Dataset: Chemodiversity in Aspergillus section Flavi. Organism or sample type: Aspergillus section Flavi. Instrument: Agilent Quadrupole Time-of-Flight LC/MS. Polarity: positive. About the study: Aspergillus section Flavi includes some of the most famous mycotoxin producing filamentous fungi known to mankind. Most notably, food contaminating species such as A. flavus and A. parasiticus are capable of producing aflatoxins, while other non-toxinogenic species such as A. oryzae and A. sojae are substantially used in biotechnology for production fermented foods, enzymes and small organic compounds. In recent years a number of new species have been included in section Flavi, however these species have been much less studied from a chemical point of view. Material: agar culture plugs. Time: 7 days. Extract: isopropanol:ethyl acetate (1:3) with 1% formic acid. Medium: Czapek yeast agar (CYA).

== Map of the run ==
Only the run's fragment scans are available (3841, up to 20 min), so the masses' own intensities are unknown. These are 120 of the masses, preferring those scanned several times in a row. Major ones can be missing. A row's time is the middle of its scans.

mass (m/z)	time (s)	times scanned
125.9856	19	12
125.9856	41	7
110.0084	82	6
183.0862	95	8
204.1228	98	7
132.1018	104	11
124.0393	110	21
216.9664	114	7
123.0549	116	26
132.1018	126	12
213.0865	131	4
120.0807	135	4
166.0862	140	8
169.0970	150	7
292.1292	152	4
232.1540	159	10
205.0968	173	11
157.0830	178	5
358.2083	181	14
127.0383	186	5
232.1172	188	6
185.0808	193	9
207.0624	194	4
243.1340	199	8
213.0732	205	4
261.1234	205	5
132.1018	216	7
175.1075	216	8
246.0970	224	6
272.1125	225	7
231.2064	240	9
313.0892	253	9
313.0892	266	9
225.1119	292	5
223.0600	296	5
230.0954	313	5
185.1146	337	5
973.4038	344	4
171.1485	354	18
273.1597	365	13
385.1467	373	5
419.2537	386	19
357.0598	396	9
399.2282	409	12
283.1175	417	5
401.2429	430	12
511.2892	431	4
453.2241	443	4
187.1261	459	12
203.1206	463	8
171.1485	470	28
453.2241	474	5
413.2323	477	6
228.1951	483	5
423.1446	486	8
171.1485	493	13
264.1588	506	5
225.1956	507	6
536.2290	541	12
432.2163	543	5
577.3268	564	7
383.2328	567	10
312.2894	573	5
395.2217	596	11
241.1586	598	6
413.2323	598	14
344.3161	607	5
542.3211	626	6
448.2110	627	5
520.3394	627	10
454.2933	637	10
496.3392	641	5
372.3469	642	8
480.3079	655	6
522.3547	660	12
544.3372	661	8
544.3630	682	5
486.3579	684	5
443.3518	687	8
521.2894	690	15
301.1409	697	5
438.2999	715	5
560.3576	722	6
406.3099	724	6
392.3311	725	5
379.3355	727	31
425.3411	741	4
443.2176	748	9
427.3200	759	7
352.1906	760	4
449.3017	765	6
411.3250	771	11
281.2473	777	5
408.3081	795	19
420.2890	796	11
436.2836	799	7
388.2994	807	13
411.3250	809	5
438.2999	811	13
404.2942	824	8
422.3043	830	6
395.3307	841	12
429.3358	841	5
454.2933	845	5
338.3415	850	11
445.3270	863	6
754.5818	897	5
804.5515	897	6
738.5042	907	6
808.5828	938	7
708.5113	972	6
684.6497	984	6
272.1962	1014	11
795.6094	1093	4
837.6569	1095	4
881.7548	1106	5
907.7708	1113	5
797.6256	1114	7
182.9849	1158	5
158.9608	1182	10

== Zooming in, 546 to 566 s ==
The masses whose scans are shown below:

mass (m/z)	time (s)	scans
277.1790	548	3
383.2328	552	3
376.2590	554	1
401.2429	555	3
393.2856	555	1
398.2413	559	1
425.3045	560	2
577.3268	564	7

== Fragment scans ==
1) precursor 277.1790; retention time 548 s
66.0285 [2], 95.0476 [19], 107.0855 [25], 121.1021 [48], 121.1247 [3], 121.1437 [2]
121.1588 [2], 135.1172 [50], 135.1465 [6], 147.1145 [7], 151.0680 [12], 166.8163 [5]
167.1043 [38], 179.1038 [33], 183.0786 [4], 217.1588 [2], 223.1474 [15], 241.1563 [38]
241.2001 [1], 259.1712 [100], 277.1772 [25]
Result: Ion formula probably C17H25O3+.

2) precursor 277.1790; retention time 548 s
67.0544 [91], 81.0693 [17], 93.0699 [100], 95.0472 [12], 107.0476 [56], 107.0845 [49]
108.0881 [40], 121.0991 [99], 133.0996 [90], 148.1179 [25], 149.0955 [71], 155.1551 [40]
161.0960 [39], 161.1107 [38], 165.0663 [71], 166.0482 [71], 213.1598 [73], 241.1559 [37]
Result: Ion formula probably C17H25O3+. Some main peaks are unassigned, so the spectrum may be mixed.

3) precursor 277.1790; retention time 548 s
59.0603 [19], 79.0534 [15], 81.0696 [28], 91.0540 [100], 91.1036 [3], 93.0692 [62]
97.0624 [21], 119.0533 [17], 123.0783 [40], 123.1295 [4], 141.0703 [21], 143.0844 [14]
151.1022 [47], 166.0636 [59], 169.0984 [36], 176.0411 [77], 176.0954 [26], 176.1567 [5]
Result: Ion formula probably C17H25O3+.

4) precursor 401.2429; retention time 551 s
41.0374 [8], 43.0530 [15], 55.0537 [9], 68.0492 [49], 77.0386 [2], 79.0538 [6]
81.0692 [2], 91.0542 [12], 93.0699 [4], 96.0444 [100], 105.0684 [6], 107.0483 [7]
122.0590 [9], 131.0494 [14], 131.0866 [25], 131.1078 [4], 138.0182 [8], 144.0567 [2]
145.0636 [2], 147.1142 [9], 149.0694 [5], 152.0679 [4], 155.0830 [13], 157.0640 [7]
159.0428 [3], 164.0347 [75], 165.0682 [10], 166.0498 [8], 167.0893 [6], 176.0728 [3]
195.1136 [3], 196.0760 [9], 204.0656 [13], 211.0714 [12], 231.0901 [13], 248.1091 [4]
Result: Ion formula probably C23H33N2O4+.
Fragment ions:
55.0537 C4H7+
68.0492 C4H6N+
79.0538 C6H7+
91.0542 C7H7+
93.0699 C7H9+
96.0444 C5H6NO+
107.0483 C7H7O+
122.0590 C7H8NO+
131.0494 C9H7O+
138.0182 C6H4NO3+
157.0640 C11H9O+
164.0347 C8H6NO3+
166.0498 C8H8NO3+
196.0760 C13H10NO+
204.0656 C11H10NO3+ loss of C12H23NO
211.0714 C9H11N2O4+ loss of C14H22

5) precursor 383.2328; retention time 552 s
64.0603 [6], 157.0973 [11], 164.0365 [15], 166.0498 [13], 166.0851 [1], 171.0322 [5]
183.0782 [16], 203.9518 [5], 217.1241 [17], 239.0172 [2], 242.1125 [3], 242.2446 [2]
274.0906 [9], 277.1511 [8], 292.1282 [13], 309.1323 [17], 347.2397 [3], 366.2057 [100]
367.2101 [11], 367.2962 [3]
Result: Ion formula probably C23H31N2O3+.
Fragment ions:
157.0973 C7H13N2O2+
166.0498 C8H8NO3+
366.2057 C23H28NO3+ loss of NH3

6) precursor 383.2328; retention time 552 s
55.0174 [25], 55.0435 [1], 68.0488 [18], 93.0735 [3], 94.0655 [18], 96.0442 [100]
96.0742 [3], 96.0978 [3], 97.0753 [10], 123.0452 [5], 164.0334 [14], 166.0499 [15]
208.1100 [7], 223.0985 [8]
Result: Ion formula probably C23H31N2O3+. A better scan would help confirm this.
Fragment ions:
55.0174 C3H3O+
68.0488 C4H6N+
94.0655 C6H8N+
96.0442 C5H6NO+
97.0753 C5H9N2+
164.0334 C8H6NO3+
166.0499 C8H8NO3+

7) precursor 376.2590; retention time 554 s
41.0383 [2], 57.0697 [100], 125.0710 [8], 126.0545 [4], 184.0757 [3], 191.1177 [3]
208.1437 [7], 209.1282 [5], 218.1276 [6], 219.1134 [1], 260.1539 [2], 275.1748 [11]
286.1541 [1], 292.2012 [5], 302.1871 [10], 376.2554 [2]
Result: The ion is C21H34N3O3+. Likely class: Benzene and substituted derivatives.
Fragment ions:
57.0697 C4H9+
125.0710 C6H9N2O+
126.0545 C6H8NO2+
208.1437 C11H18N3O+ loss of C10H16O2
209.1282 C11H17N2O2+ loss of C10H17NO
218.1276 C12H16N3O+ loss of C9H18O2
275.1748 C16H23N2O2+ loss of C5H11NO
292.2012 C16H26N3O2+ loss of C5H8O
302.1871 C19H26O3+•
376.2554 C21H34N3O3+ (precursor)

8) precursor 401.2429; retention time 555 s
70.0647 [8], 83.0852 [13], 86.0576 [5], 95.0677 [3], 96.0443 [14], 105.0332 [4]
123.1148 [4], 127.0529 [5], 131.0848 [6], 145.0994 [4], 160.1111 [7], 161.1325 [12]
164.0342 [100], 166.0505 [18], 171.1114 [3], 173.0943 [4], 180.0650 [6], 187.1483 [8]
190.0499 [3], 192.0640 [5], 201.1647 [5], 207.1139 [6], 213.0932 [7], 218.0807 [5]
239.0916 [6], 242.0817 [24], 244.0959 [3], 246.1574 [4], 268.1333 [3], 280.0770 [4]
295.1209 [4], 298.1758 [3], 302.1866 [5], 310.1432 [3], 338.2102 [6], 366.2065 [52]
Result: Ion formula probably C23H33N2O4+.
Fragment ions:
70.0647 C4H8N+
83.0852 C6H11+
96.0443 C5H6NO+
131.0848 C10H11+
160.1111 C11H14N+
161.1325 C12H17+
164.0342 C8H6NO3+
166.0505 C8H8NO3+
180.0650 C9H10NO3+
187.1483 C14H19+
218.0807 C12H12NO3+ loss of C11H21NO
242.0817 C14H12NO3+ loss of C9H21NO
338.2102 C22H28NO2+ loss of CH5NO2
366.2065 C23H28NO3+ loss of H2O + NH3

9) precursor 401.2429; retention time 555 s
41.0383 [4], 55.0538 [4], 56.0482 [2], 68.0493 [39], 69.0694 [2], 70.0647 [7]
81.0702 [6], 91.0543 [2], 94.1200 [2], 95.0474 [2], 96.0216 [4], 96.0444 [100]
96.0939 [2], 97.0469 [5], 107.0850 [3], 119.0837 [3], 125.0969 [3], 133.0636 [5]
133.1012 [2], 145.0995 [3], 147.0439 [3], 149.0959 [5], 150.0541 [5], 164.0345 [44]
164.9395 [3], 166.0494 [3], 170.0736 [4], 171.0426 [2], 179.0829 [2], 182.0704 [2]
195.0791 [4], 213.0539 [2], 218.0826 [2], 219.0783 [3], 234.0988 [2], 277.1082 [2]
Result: Ion formula probably C23H33N2O4+.
Fragment ions:
68.0493 C4H6N+
70.0647 C4H8N+
81.0702 C6H9+
96.0444 C5H6NO+
133.0636 C9H9O+
149.0959 C10H13O+
150.0541 C8H8NO2+
164.0345 C8H6NO3+
195.0791 C14H11O+

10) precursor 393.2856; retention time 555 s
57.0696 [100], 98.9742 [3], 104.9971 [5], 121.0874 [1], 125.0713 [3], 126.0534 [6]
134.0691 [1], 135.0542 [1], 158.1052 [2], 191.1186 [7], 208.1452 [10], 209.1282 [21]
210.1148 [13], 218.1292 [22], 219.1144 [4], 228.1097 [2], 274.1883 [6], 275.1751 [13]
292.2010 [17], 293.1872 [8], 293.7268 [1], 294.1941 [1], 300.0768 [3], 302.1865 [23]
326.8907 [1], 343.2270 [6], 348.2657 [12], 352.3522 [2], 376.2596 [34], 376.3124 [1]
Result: Likely CC(C)(C)C(=O)Nc1cc(NC(=O)C(C)(C)C)cc(NC(=O)C(C)(C)C)c1 (C21H33N3O3, [M+NH4]+).
Possible structures for C21H33N3O3 [M+NH4]+ (probability):
CC(C)(C)C(=O)Nc1cc(NC(=O)C(C)(C)C)cc(NC(=O)C(C)(C)C)c1: 71%
CC(C)(C)C(=O)Nc1cccc(NC(=O)C(C)(C)C)c1NC(=O)C(C)(C)C: 4%
something else: 25%
Fragment ions:
57.0696 C4H9+ from *C(C)(C)C
208.1452 C13H20O2+•
209.1282 C11H17N2O2+ loss of C10H20N2O
210.1148 C14H14N2+•
218.1292 C12H16N3O+ loss of C9H21NO2
275.1751 C16H23N2O2+ from *c1cc(NC(=O)C(C)(C)C)cc(NC(=O)C(C)(C)C)c1
292.2010 C16H26N3O2+ from *Nc1cc(NC(=O)C(C)(C)C)cc(NC(=O)C(C)(C)C)c1
302.1865 C19H26O3+•
376.2596 C21H34N3O3+ loss of NH3

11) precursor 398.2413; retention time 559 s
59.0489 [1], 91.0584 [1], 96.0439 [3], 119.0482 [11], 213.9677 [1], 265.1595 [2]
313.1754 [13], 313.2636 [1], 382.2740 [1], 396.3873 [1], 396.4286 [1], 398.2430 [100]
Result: Appears at about the same time as scan 10, and together they fit one molecule, C21H33N3O3, as [M+NH4]+ there and [M+Na]+ here. Tentatively CC(C)(C)C(=O)Nc1cc(NC(=O)C(C)(C)C)cc(NC(=O)C(C)(C)C)c1 (C21H33N3O3, [M+Na]+). This ion alone may not settle the call.
Fragment ions:
59.0489 C3H7O+
96.0439 C5H6NO+
119.0482 C8H7O+
313.1754 C16H24N3NaO2+•
398.2430 C21H33N3NaO3+ (precursor)

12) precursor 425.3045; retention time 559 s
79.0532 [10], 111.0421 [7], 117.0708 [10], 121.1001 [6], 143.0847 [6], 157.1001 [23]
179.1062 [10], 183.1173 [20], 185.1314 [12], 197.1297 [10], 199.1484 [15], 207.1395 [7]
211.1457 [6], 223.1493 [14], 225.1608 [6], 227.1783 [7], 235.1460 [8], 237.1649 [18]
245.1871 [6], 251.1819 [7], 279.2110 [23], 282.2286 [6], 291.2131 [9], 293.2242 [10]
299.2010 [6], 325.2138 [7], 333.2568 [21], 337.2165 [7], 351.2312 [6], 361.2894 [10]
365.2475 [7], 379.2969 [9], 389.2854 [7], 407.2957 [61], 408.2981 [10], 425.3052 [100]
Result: The ion is C28H41O3+.

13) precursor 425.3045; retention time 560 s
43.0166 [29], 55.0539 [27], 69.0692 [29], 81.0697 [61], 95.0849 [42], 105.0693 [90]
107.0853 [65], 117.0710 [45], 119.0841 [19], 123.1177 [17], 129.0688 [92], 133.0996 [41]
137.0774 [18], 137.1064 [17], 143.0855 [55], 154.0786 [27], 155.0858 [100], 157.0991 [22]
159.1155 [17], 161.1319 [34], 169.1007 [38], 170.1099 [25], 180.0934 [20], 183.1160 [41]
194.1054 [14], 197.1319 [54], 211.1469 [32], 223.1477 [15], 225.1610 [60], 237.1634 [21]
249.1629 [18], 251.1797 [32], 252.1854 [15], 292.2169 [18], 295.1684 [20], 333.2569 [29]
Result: Ion formula probably C28H41O3+.
Fragment ions:
55.0539 C4H7+
69.0692 C5H9+
81.0697 C6H9+
95.0849 C7H11+
105.0693 C8H9+
107.0853 C8H11+
129.0688 C10H9+
143.0855 C11H11+
155.0858 C12H11+
161.1319 C12H17+
169.1007 C13H13+
180.0934 C14H12+•
183.1160 C14H15+
197.1319 C15H17+
211.1469 C16H19+
223.1477 C17H19+
237.1634 C18H21+ loss of C10H20O3
249.1629 C19H21+ loss of C9H20O3
251.1797 C19H23+ loss of C9H18O3
292.2169 C22H28+•
295.1684 C20H23O2+ loss of C8H18O
333.2569 C25H33+ loss of C3H8O3

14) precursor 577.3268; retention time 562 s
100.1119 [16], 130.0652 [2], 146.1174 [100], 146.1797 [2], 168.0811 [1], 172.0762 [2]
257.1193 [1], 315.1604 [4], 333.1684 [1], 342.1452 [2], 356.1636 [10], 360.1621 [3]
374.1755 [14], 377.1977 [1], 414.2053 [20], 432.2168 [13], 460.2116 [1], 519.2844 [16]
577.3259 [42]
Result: Ion C34H45N2O6+, likely [M+H]+ of C34H44N2O6; structure open. Likely class: Naphthopyrans.
Possible structures for C34H44N2O6 [M+H]+ (probability):
14-(N,N-dimethyl-valyloxy)paspalinine, CC(C)C(C(=O)OC1CC2Cc3c([nH]c4ccccc34)C2(C)C2(C)CCC34OC(C(=O)C=C3C12O)C(C)(C)O4)N(C)C: 49%
CNC(CC(C)C)C(=O)OC1CC2Cc3c([nH]c4ccccc34)C2(C)C2(C)CCC34OC(C(=O)C=C3C12O)C(C)(C)O4 (in silico): 4%
something else: 47%
Fragment ions:
100.1119 C6H14N+
146.1174 C7H16NO2+
356.1636 C24H22NO2+
374.1755 C24H24NO3+
414.2053 C27H28NO3+ loss of C7H17NO3
432.2168 C27H30NO4+ loss of C7H15NO2
519.2844 C31H39N2O5+ loss of C3H6O
577.3259 C34H45N2O6+ (precursor)

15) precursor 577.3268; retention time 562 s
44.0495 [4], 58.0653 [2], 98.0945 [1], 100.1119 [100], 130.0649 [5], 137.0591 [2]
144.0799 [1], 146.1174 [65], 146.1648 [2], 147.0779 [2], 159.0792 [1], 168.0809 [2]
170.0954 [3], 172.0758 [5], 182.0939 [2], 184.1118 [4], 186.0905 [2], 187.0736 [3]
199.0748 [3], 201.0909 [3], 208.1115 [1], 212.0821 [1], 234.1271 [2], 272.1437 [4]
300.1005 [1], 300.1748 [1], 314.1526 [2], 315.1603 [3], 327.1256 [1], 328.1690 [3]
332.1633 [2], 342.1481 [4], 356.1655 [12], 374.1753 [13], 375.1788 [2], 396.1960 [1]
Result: Tentatively 14-(N,N-dimethyl-valyloxy)paspalinine, CC(C)C(C(=O)OC1CC2Cc3c([nH]c4ccccc34)C2(C)C2(C)CCC34OC(C(=O)C=C3C12O)C(C)(C)O4)N(C)C (C34H44N2O6, [M+H]+).
Possible structures for C34H44N2O6 [M+H]+ (probability):
14-(N,N-dimethyl-valyloxy)paspalinine, CC(C)C(C(=O)OC1CC2Cc3c([nH]c4ccccc34)C2(C)C2(C)CCC34OC(C(=O)C=C3C12O)C(C)(C)O4)N(C)C: 53%
something else: 47%
Fragment ions:
100.1119 C6H14N+
130.0649 C9H8N+
146.1174 C7H16NO2+
172.0758 C11H10NO+
184.1118 C13H14N+
342.1481 C23H20NO2+
374.1753 C24H24NO3+

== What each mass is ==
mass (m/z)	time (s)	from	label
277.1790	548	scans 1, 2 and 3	tentatively C17H25O3+
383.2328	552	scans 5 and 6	tentatively C23H31N2O3+
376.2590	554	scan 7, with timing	probably [M+H]+ of the molecule that gives 393.2856 (C21H33N3O3), usually a lab contaminant
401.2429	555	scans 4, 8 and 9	tentatively C23H33N2O4+
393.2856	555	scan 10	likely CC(C)(C)C(=O)Nc1cc(NC(=O)C(C)(C)C)cc(NC(=O)C(C)(C)C)c1, C21H33N3O3 [M+NH4]+, usually a lab contaminant
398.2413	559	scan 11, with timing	probably [M+Na]+ of the molecule that gives 393.2856 (C21H33N3O3), usually a lab contaminant
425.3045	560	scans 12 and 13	probably C28H41O3+
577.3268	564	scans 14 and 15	tentatively 14-(N,N-dimethyl-valyloxy)paspalinine, C34H44N2O6 [M+H]+

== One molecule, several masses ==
- At 555 s, 3 masses probably come from one molecule, likely CC(C)(C)C(=O)Nc1cc(NC(=O)C(C)(C)C)cc(NC(=O)C(C)(C)C)c1 (C21H33N3O3), usually a lab contaminant: 393.2856 [M+NH4]+, 376.2590 [M+H]+ and 398.2413 [M+Na]+.